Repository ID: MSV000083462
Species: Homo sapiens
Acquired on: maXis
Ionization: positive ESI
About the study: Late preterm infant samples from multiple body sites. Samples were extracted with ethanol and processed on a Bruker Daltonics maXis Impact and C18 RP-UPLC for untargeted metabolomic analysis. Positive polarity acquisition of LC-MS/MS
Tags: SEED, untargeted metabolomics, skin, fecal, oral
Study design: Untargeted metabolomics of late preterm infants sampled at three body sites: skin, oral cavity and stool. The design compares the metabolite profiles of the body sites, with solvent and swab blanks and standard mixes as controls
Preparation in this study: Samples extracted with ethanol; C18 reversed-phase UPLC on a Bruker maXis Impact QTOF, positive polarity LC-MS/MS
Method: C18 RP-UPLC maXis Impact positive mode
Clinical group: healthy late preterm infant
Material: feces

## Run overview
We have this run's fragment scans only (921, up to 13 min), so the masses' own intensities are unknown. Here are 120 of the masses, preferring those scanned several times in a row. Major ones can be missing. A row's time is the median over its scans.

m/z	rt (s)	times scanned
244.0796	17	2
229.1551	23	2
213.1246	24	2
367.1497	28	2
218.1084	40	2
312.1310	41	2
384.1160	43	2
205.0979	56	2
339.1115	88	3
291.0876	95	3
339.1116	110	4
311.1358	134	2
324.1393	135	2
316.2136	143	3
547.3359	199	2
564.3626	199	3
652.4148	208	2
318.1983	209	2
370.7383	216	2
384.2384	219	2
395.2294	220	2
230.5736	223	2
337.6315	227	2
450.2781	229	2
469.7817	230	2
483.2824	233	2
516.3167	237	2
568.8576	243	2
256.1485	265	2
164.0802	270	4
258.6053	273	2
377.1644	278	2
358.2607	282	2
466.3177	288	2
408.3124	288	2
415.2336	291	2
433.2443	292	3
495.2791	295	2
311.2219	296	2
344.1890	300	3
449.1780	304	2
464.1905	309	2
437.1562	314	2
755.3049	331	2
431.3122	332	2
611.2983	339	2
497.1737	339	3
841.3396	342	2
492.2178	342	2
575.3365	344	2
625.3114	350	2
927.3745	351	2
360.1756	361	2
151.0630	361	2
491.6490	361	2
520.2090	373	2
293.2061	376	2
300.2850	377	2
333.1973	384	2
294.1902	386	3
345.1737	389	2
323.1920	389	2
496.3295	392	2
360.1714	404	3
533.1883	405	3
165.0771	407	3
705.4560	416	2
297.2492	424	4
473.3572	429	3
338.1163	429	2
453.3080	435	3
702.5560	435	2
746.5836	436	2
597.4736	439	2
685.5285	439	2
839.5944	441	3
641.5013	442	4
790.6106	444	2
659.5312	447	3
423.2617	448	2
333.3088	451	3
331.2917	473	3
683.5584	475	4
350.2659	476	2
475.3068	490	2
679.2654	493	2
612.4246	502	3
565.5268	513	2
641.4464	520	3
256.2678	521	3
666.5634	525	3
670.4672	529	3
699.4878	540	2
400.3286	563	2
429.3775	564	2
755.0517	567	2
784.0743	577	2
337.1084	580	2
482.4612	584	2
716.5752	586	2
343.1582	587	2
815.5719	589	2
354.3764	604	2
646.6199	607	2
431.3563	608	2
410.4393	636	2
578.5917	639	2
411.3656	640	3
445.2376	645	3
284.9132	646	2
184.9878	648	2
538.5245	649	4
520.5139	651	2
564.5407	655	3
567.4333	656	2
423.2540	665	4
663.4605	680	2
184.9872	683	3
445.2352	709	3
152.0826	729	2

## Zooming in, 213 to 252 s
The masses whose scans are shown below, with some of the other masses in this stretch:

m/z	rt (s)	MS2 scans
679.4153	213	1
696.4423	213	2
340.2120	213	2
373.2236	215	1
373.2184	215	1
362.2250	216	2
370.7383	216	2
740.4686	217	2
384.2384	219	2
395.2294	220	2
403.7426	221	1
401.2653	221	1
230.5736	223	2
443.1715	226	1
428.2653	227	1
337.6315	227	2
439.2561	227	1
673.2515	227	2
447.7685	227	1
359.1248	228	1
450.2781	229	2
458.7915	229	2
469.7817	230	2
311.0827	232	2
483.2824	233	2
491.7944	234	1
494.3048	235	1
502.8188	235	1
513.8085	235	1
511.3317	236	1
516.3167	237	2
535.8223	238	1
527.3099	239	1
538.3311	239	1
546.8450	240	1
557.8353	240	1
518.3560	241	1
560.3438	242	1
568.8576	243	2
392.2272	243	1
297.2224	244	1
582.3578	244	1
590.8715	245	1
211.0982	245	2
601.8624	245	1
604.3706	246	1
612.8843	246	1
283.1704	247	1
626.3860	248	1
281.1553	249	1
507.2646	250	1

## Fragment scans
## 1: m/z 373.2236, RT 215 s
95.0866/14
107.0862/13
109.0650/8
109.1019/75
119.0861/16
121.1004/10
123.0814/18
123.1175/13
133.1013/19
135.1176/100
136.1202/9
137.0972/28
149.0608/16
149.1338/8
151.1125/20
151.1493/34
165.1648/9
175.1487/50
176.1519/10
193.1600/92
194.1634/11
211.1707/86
C19H33O7+; most likely C19H32O7 as [M+H]+. No structure assigned. Likely class: Fatty Acyls.
Peak formulas, by exact mass: 95.0866 C7H11+ | 107.0862 C8H11+ | 109.0650 C7H9O+ | 109.1019 C8H13+ | 119.0861 C9H11+ | 121.1004 C9H13+ | 123.0814 C8H11O+ | 123.1175 C9H15+ | 133.1013 C10H13+ | 135.1176 C10H15+ | 137.0972 C9H13O+ | 149.0608 C9H9O2+ | 149.1338 C11H17+ | 151.1125 C10H15O+ | 151.1493 C11H19+ | 165.1648 C12H21+ | 175.1487 C13H19+ | 193.1600 C13H21O+ | 211.1707 C13H23O2+
Ranked candidates for C19H32O7 [M+H]+: 12% CC1=CC(=O)CC(C)(C)C1CCC(C)OC1OC(CO)C(O)C(O)C1O | 88% something else

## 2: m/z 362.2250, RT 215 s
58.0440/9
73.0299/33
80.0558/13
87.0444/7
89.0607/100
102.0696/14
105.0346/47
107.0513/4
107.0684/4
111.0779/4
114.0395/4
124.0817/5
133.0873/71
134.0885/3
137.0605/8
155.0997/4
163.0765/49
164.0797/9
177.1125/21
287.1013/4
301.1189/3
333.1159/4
Fragments with one fitting formula: 89.0607 C4H9O2+, 87.0444 C4H7O2+, 73.0299 C3H5O2+. Formula: undetermined. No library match.

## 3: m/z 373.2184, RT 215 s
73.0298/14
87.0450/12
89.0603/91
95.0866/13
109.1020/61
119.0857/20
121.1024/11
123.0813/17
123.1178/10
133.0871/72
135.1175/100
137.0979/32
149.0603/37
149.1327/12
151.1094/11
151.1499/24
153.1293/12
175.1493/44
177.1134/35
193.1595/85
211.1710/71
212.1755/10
Fragments with one fitting formula: 151.1499 C11H19+, 89.0603 C4H9O2+, 87.0450 C4H7O2+, 73.0298 C3H5O2+. Formula candidates: C18H33N2O4S+ 0.10. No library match.

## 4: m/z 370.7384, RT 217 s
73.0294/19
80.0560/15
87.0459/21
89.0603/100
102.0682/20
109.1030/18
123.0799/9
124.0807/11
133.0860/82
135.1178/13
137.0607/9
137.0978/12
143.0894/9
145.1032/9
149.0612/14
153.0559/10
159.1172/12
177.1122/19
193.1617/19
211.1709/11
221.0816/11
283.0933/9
Fragments with one fitting formula: 109.1030 C8H13+, 89.0603 C4H9O2+, 87.0459 C4H7O2+, 73.0294 C3H5O2+. Formula: undetermined. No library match.

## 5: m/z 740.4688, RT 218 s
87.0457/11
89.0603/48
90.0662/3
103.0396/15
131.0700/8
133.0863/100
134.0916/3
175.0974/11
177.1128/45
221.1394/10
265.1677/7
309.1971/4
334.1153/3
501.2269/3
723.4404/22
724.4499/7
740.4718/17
[M+NH4]+ of C32H66O17; best candidate, uncertain: HO-PEG16-OH, OCCOCCOCCOCCOCCOCCOCCOCCOCCOCCOCCOCCOCCOCCOCCOCCO. Likely class: Organooxygen compounds.
Peak formulas, by exact mass: 87.0457 C4H7O2+ | 89.0603 C4H9O2+ | 103.0396 C4H7O3+ | 131.0700 C6H11O3+ | 133.0863 C6H13O3+ | 175.0974 C8H15O4+ | 177.1128 C8H17O4+ | 221.1394 C10H21O5+ | 265.1677 C12H25O6+ | 723.4404 C32H67O17+ (NH3 lost) | 740.4718 C32H70NO17+ precursor
Ranked candidates for C32H66O17 [M+NH4]+: 68% HO-PEG16-OH, OCCOCCOCCOCCOCCOCCOCCOCCOCCOCCOCCOCCOCCOCCOCCOCCO | 32% something else

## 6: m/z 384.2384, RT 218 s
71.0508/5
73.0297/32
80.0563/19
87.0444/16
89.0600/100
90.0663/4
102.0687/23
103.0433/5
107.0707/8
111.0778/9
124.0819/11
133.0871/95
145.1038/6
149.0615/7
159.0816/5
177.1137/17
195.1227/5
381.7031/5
Fragments with one fitting formula: 107.0707 C4H11O3+, 89.0600 C4H9O2+, 87.0444 C4H7O2+, 73.0297 C3H5O2+. Formula candidates: C20H34NO6+ 0.39. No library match.

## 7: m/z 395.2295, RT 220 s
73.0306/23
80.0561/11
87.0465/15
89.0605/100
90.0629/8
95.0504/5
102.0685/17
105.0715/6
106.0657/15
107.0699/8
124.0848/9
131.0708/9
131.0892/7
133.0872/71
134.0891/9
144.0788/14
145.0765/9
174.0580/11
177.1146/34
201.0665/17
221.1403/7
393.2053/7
Reads as magnesium adduct ion (MgC18H33N3O5+).

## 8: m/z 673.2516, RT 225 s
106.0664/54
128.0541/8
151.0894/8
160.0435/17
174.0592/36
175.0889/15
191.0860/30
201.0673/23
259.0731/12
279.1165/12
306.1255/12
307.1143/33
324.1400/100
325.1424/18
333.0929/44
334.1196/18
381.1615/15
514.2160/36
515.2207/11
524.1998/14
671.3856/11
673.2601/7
Tentatively CC1(C)SC(CNC(=O)C(NC(=O)C(NC(=O)C(N)c2ccccc2)C2NC(C(=O)O)C(C)(C)S2)c2ccccc2)NC1C(=O)O or a related isomer (C31H40N6O7S2, [M+H]+). Likely class: Carboxylic acids and derivatives.
Peak formulas, by exact mass: 106.0664 C7H8N+ | 128.0541 C6H10NS+ | 160.0435 C6H10NO2S+ | 174.0592 C7H12NO2S+ | 175.0889 C10H11N2O+ | 673.2601 C31H41N6O7S2+ precursor
Ranked candidates for C31H40N6O7S2 [M+H]+: 41% CC1(C)SC(CNC(=O)C(NC(=O)C(NC(=O)C(N)c2ccccc2)C2NC(C(=O)O)C(C)(C)S2)c2ccccc2)NC1C(=O)O | 59% something else

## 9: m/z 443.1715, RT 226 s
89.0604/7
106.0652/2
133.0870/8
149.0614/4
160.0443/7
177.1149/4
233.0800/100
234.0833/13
[2M+Na]+ of C11H14O4; best candidate, uncertain: 2-(2-Hydroxyethoxy)ethyl benzoate, O=C(OCCOCCO)c1ccccc1. Another ion of the same compound would help confirm this.
Peak formulas, by exact mass: 89.0604 C4H9O2+ | 133.0870 C6H13O3+ | 149.0614 C9H9O2+

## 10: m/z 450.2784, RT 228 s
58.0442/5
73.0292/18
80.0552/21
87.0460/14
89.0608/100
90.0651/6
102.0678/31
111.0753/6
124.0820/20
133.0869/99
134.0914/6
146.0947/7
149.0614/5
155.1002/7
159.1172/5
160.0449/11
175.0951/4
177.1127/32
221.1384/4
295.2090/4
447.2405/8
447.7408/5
Fragments with one fitting formula: 89.0608 C4H9O2+, 87.0460 C4H7O2+, 73.0292 C3H5O2+. Formula: undetermined. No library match.

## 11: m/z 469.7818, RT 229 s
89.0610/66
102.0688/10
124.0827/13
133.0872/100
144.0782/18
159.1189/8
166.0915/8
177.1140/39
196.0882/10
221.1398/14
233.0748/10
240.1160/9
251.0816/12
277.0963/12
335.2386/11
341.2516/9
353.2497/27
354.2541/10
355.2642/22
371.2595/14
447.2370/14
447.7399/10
Fragments with one fitting formula: 89.0610 C4H9O2+. Formula: undetermined. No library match.

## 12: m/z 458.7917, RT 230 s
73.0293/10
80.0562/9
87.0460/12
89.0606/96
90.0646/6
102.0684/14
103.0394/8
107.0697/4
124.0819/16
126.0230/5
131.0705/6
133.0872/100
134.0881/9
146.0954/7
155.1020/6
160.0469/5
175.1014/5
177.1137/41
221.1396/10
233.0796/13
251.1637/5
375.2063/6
Fragments with one fitting formula: 103.0394 C4H7O3+, 89.0606 C4H9O2+, 87.0460 C4H7O2+, 73.0293 C3H5O2+. Formula: undetermined. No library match.

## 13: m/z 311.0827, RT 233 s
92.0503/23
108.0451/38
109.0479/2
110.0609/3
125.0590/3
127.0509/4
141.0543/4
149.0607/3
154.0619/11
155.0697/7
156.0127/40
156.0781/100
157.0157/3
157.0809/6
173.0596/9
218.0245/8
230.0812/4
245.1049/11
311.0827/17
[M+H]+ of C12H14N4O4S, probably Sulfadimethoxine, COc1cc(NS(=O)(=O)c2ccc(N)cc2)nc(OC)n1. Likely class: Benzene and substituted derivatives.
Peak formulas, by exact mass: 92.0503 C6H6N+ | 108.0451 C6H6NO+ | 127.0509 C5H7N2O2+ | 154.0619 C6H8N3O2+ | 156.0127 C6H6NO2S+ | 156.0781 C6H10N3O2+ | 218.0245 C6H8N3O4S+ (C6H7N lost) | 245.1049 C12H13N4O2+ (H2O2S lost) | 311.0827 C12H15N4O4S+ precursor
Ranked candidates for C12H14N4O4S [M+H]+: 79% Sulfadimethoxine, COc1cc(NS(=O)(=O)c2ccc(N)cc2)nc(OC)n1 | 9% sulphamoprine, COc1cc(OC)nc(NS(=O)(=O)c2ccc(N)cc2)n1 | 5% Sulfadoxine, COc1ncnc(NS(=O)(=O)c2ccc(N)cc2)c1OC | 7% something else

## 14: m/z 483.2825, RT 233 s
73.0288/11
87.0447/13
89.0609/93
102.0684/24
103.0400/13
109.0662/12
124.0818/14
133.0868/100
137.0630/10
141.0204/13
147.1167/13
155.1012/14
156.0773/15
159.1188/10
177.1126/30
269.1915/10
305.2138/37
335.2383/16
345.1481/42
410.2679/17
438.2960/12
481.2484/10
Fragments with one fitting formula: 89.0609 C4H9O2+, 87.0447 C4H7O2+, 73.0288 C3H5O2+. Formula: undetermined. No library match.

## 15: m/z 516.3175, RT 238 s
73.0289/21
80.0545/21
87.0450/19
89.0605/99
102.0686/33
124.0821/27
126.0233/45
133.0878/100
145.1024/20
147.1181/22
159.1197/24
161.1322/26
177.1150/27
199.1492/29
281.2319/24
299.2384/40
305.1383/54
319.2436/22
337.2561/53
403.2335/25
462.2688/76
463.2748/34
Tentative composition C26H46NO9+. A better scan would help confirm this.
Peak formulas, by exact mass: 73.0289 C3H5O2+ | 87.0450 C4H7O2+ | 89.0605 C4H9O2+ | 133.0878 C6H13O3+ | 145.1024 C11H13+ | 147.1181 C11H15+ | 159.1197 C12H15+ | 161.1322 C12H17+ | 177.1150 C8H17O4+ | 199.1492 C15H19+ | 319.2436 C24H31+ | 337.2561 C24H33O+ | 403.2335 C20H35O8+ | 462.2688 C22H40NO9+ (C4H6 lost)

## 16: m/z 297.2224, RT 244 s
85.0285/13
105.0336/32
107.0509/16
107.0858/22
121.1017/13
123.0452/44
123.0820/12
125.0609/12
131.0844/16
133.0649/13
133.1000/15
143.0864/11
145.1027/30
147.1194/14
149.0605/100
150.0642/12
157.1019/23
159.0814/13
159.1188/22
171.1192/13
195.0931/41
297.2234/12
Ion formula C21H29O+; adduct and structure open. Likely class: Steroids and steroid derivatives. A better scan would help confirm this.
Peak formulas, by exact mass: 105.0336 C7H5O+ | 107.0509 C7H7O+ | 107.0858 C8H11+ | 121.1017 C9H13+ | 123.0820 C8H11O+ | 133.0649 C9H9O+ | 143.0864 C11H11+ | 145.1027 C11H13+ | 147.1194 C11H15+ | 157.1019 C12H13+ | 159.0814 C11H11O+ | 159.1188 C12H15+ | 171.1192 C13H15+ | 297.2234 C21H29O+ precursor
Ranked candidates: 9% CC(=O)C1CCC2C3=CC=C4C=CCCC4(C)C3CCC12C as [M+H]+ | 7% CC(=O)C1CCC2=C3CC=C4CC(O)CCC4(C)C3CCC21C as [M+H-H2O]+ | 3% CC(=O)C1CCC2C3C=CC4=CCCCC4(C)C3CC(O)C12C as [M+H-H2O]+ | 81% something else

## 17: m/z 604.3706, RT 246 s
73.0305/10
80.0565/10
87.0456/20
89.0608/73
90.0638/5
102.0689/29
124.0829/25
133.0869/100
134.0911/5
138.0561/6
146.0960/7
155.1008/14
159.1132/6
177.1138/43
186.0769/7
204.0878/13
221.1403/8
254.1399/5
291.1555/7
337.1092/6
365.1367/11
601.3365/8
Fragments with one fitting formula: 89.0608 C4H9O2+, 87.0456 C4H7O2+, 73.0305 C3H5O2+. Formula: undetermined. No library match.

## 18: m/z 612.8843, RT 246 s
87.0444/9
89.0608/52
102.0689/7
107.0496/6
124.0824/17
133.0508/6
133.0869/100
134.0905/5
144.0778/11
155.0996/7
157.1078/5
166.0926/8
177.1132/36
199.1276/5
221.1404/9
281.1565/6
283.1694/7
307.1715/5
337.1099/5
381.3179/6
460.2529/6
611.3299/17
Fragments with one fitting formula: 89.0608 C4H9O2+, 87.0444 C4H7O2+. Formula: undetermined. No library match.

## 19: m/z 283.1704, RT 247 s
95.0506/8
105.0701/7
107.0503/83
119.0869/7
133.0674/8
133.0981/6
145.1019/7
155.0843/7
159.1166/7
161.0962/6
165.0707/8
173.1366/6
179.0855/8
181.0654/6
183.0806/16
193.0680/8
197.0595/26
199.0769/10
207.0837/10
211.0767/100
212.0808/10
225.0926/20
Tentative composition C19H23O2+.
Peak formulas, by exact mass: 95.0506 C6H7O+ | 105.0701 C8H9+ | 107.0503 C7H7O+ | 119.0869 C9H11+ | 133.0674 C9H9O+ | 145.1019 C11H13+ | 159.1166 C12H15+ | 161.0962 C11H13O+ | 165.0707 C13H9+ | 179.0855 C14H11+ | 181.0654 C13H9O+ | 183.0806 C13H11O+ | 197.0595 C13H9O2+ (C6H14 lost) | 199.0769 C13H11O2+ (C6H12 lost) | 211.0767 C14H11O2+ (C5H12 lost) | 225.0926 C15H13O2+ (C4H10 lost)

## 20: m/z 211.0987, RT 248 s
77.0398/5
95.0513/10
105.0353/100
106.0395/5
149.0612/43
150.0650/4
[M+H]+ of C11H14O4, probably 2-(2-Hydroxyethoxy)ethyl benzoate, O=C(OCCOCCO)c1ccccc1. Likely class: Benzene and substituted derivatives.
Peak formulas, by exact mass: 77.0398 C6H5+ phenyl | 95.0513 C6H7O+ | 105.0353 C7H5O+ benzoyl | 149.0612 C9H9O2+ (C2H6O2 lost)
Ranked candidates for C11H14O4 [M+H]+: 75% 2-(2-Hydroxyethoxy)ethyl benzoate, O=C(OCCOCCO)c1ccccc1 | 25% something else

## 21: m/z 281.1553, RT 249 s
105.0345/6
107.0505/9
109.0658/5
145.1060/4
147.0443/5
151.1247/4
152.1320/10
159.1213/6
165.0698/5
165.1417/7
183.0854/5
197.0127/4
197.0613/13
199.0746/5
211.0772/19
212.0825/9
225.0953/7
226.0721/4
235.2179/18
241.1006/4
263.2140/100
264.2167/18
Ion formula C19H21O2+; adduct and structure open. A better scan would help confirm this. Much of the strong signal is not assigned to this ion.

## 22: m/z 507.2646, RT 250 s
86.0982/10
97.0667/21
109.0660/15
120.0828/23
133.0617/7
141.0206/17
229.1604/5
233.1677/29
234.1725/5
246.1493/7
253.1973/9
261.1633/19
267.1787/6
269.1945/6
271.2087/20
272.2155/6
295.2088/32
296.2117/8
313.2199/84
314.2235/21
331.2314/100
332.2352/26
Neutral losses: C6H8O6 to 331.2314. Fragments with one fitting formula: 86.0982 C5H12N+. Formula: undetermined. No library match.

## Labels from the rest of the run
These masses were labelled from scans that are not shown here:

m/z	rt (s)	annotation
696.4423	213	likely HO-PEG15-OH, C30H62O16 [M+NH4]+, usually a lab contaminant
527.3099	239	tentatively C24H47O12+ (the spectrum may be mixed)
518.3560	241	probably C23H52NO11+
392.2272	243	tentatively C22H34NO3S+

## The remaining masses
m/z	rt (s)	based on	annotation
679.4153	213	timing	probably [M+H]+ of the molecule that gives 696.4423 (likely HO-PEG15-OH), usually a lab contaminant
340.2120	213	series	probably an ethoxylated polymer, in a series with steps of C2H4O
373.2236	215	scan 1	probably C19H32O7 [M+H]+
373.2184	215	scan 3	not assigned
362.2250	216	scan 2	not assigned
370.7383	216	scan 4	not assigned
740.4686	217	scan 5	tentatively HO-PEG16-OH, C32H66O17 [M+NH4]+, usually a lab contaminant
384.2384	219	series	probably an ethoxylated polymer, in a series with steps of C2H4O
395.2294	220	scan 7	probably a magnesium adduct ion
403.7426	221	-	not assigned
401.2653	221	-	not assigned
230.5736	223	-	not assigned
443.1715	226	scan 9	tentatively 2-(2-Hydroxyethoxy)ethyl benzoate, C11H14O4 [2M+Na]+, usually a lab contaminant
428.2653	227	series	probably an ethoxylated polymer, in a series with steps of C2H4O
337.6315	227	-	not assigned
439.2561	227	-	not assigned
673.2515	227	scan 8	tentatively CC1(C)SC(CNC(=O)C(NC(=O)C(NC(=O)C(N)c2ccccc2)C2NC(C(=O)O)C(C)(C)S2)c2ccccc2)NC1C(=O)O or an isomer, C31H40N6O7S2 [M+H]+
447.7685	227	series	probably an ethoxylated polymer, in a series with steps of C2H4O
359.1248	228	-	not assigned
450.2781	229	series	probably an ethoxylated polymer, in a series with steps of C2H4O
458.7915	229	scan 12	not assigned
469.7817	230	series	probably an ethoxylated polymer, in a series with steps of C2H4O
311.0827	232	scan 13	likely Sulfadimethoxine, C12H14N4O4S [M+H]+, often an added standard
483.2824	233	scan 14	not assigned
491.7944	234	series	probably an ethoxylated polymer, in a series with steps of C2H4O
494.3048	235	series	probably an ethoxylated polymer, in a series with steps of C2H4O
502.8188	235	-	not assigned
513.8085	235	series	probably an ethoxylated polymer, in a series with steps of C2H4O
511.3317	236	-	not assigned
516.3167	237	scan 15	tentatively C26H46NO9+, in a PEG-type series, so probably a contaminant
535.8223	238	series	probably an ethoxylated polymer, in a series with steps of C2H4O
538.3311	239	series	probably an ethoxylated polymer, in a series with steps of C2H4O
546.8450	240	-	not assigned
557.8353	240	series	probably an ethoxylated polymer, in a series with steps of C2H4O
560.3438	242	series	probably an ethoxylated polymer, in a series with steps of C2H4O
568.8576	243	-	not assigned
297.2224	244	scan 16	probably C21H29O+
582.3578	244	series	probably an ethoxylated polymer, in a series with steps of C2H4O
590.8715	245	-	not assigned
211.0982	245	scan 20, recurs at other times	likely 2-(2-Hydroxyethoxy)ethyl benzoate, C11H14O4 [M+H]+, usually a lab contaminant (perhaps background, or a peak's tail)
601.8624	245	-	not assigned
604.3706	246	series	probably an ethoxylated polymer, in a series with steps of C2H4O
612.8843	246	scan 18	not assigned
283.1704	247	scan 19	tentatively C19H23O2+
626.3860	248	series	probably an ethoxylated polymer, in a series with steps of C2H4O
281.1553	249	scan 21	probably C19H21O2+ (the spectrum may be mixed)
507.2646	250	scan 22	not assigned

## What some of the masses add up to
- At 213 s, 2 masses probably come from one molecule, likely HO-PEG15-OH (C30H62O16), usually a lab contaminant: 696.4423 [M+NH4]+ and 679.4153 [M+H]+.